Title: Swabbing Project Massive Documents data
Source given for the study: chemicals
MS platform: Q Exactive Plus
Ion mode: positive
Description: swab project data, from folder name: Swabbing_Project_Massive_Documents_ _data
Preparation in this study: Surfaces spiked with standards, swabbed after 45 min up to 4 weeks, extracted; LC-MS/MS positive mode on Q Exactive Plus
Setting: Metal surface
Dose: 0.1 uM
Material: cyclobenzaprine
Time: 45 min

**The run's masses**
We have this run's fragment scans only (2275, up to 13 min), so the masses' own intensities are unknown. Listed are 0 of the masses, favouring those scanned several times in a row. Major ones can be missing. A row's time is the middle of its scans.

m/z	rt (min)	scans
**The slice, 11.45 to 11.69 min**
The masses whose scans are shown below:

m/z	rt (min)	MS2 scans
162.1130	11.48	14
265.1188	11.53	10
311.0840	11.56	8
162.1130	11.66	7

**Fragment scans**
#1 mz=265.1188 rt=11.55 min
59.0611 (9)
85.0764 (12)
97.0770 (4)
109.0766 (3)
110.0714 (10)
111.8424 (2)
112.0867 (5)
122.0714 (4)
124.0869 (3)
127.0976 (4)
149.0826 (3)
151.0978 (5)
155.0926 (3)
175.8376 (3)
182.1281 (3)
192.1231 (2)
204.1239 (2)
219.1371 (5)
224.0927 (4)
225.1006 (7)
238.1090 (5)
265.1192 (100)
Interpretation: Best ion formula, uncertain: C13H17N2O4+. A better scan would help confirm this.

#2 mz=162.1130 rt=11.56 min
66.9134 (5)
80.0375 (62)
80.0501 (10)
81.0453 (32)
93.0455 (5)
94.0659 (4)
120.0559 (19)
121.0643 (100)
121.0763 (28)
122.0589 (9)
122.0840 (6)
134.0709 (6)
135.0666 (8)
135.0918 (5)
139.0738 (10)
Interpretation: Best ion formula, uncertain: C7H16NO3+. This spectrum alone may not be enough to confirm it. Much of the strong signal is not assigned to this ion.

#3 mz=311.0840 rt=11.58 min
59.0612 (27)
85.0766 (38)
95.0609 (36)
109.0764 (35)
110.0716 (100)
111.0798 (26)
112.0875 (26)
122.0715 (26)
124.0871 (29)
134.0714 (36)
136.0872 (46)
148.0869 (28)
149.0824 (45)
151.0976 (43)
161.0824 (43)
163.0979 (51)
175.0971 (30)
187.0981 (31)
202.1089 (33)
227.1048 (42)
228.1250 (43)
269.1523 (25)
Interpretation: By mass alone: 109.0764 C6H9N2+, 95.0609 C5H7N2+, 85.0766 C4H9N2+, 59.0612 C2H7N2+.

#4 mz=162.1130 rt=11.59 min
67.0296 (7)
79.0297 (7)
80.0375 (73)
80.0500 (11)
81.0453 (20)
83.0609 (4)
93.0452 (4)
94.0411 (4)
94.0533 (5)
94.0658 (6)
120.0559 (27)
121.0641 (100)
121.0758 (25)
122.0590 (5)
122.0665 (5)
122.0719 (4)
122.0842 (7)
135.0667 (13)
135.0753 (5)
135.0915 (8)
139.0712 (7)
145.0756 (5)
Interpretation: Best ion formula, uncertain: C7H16NO3+. This spectrum alone may not be enough to confirm it. Much of the strong signal is not assigned to this ion.

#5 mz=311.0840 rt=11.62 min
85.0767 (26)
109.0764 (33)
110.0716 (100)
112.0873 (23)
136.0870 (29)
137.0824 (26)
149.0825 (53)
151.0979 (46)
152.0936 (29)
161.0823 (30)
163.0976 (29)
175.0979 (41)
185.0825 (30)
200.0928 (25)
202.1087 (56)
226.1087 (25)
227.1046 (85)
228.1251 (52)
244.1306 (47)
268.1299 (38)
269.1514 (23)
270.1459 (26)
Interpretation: By mass alone: 109.0764 C6H9N2+, 85.0767 C4H9N2+.

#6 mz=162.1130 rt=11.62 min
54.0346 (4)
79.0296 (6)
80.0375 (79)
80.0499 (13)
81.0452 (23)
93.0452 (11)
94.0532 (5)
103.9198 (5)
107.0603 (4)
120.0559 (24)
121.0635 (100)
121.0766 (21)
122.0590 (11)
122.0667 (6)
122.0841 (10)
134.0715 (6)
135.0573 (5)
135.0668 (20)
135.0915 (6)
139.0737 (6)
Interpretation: Best ion formula, uncertain: C7H16NO3+. This spectrum alone may not be enough to confirm it. Much of the strong signal is not assigned to this ion.

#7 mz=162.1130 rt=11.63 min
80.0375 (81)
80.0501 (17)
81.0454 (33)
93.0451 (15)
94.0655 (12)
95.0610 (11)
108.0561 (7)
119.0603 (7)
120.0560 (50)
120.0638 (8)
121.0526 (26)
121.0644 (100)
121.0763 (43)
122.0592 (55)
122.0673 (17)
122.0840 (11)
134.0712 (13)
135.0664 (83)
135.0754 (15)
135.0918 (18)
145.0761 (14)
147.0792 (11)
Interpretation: Best ion formula, uncertain: C7H16NO3+. This spectrum alone may not be enough to confirm it.

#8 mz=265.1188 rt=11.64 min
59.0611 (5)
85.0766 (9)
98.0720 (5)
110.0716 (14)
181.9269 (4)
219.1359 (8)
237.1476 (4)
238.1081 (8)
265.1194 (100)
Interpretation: Likely formula C13H16N2O4 ([M+H]+, ion C13H17N2O4+). A better scan would help confirm this. (p = 0.76).
Peaks: 265.1194: precursor; 238.1081: C12H16NO4+ (HCN lost); 85.0766: C4H9N2+ (C9H8O4 lost); 59.0611: C2H7N2+

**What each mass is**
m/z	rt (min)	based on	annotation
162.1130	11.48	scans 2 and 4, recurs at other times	tentatively C7H16NO3+ (the spectrum may be mixed) (perhaps background, or a peak's tail)
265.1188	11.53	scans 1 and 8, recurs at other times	probably C13H16N2O4 [M+H]+ (perhaps background, or a peak's tail)
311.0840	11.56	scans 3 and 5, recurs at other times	unassigned (perhaps background, or a peak's tail)
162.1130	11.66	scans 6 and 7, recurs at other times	tentatively C7H16NO3+ (the spectrum may be mixed) (perhaps background, or a peak's tail)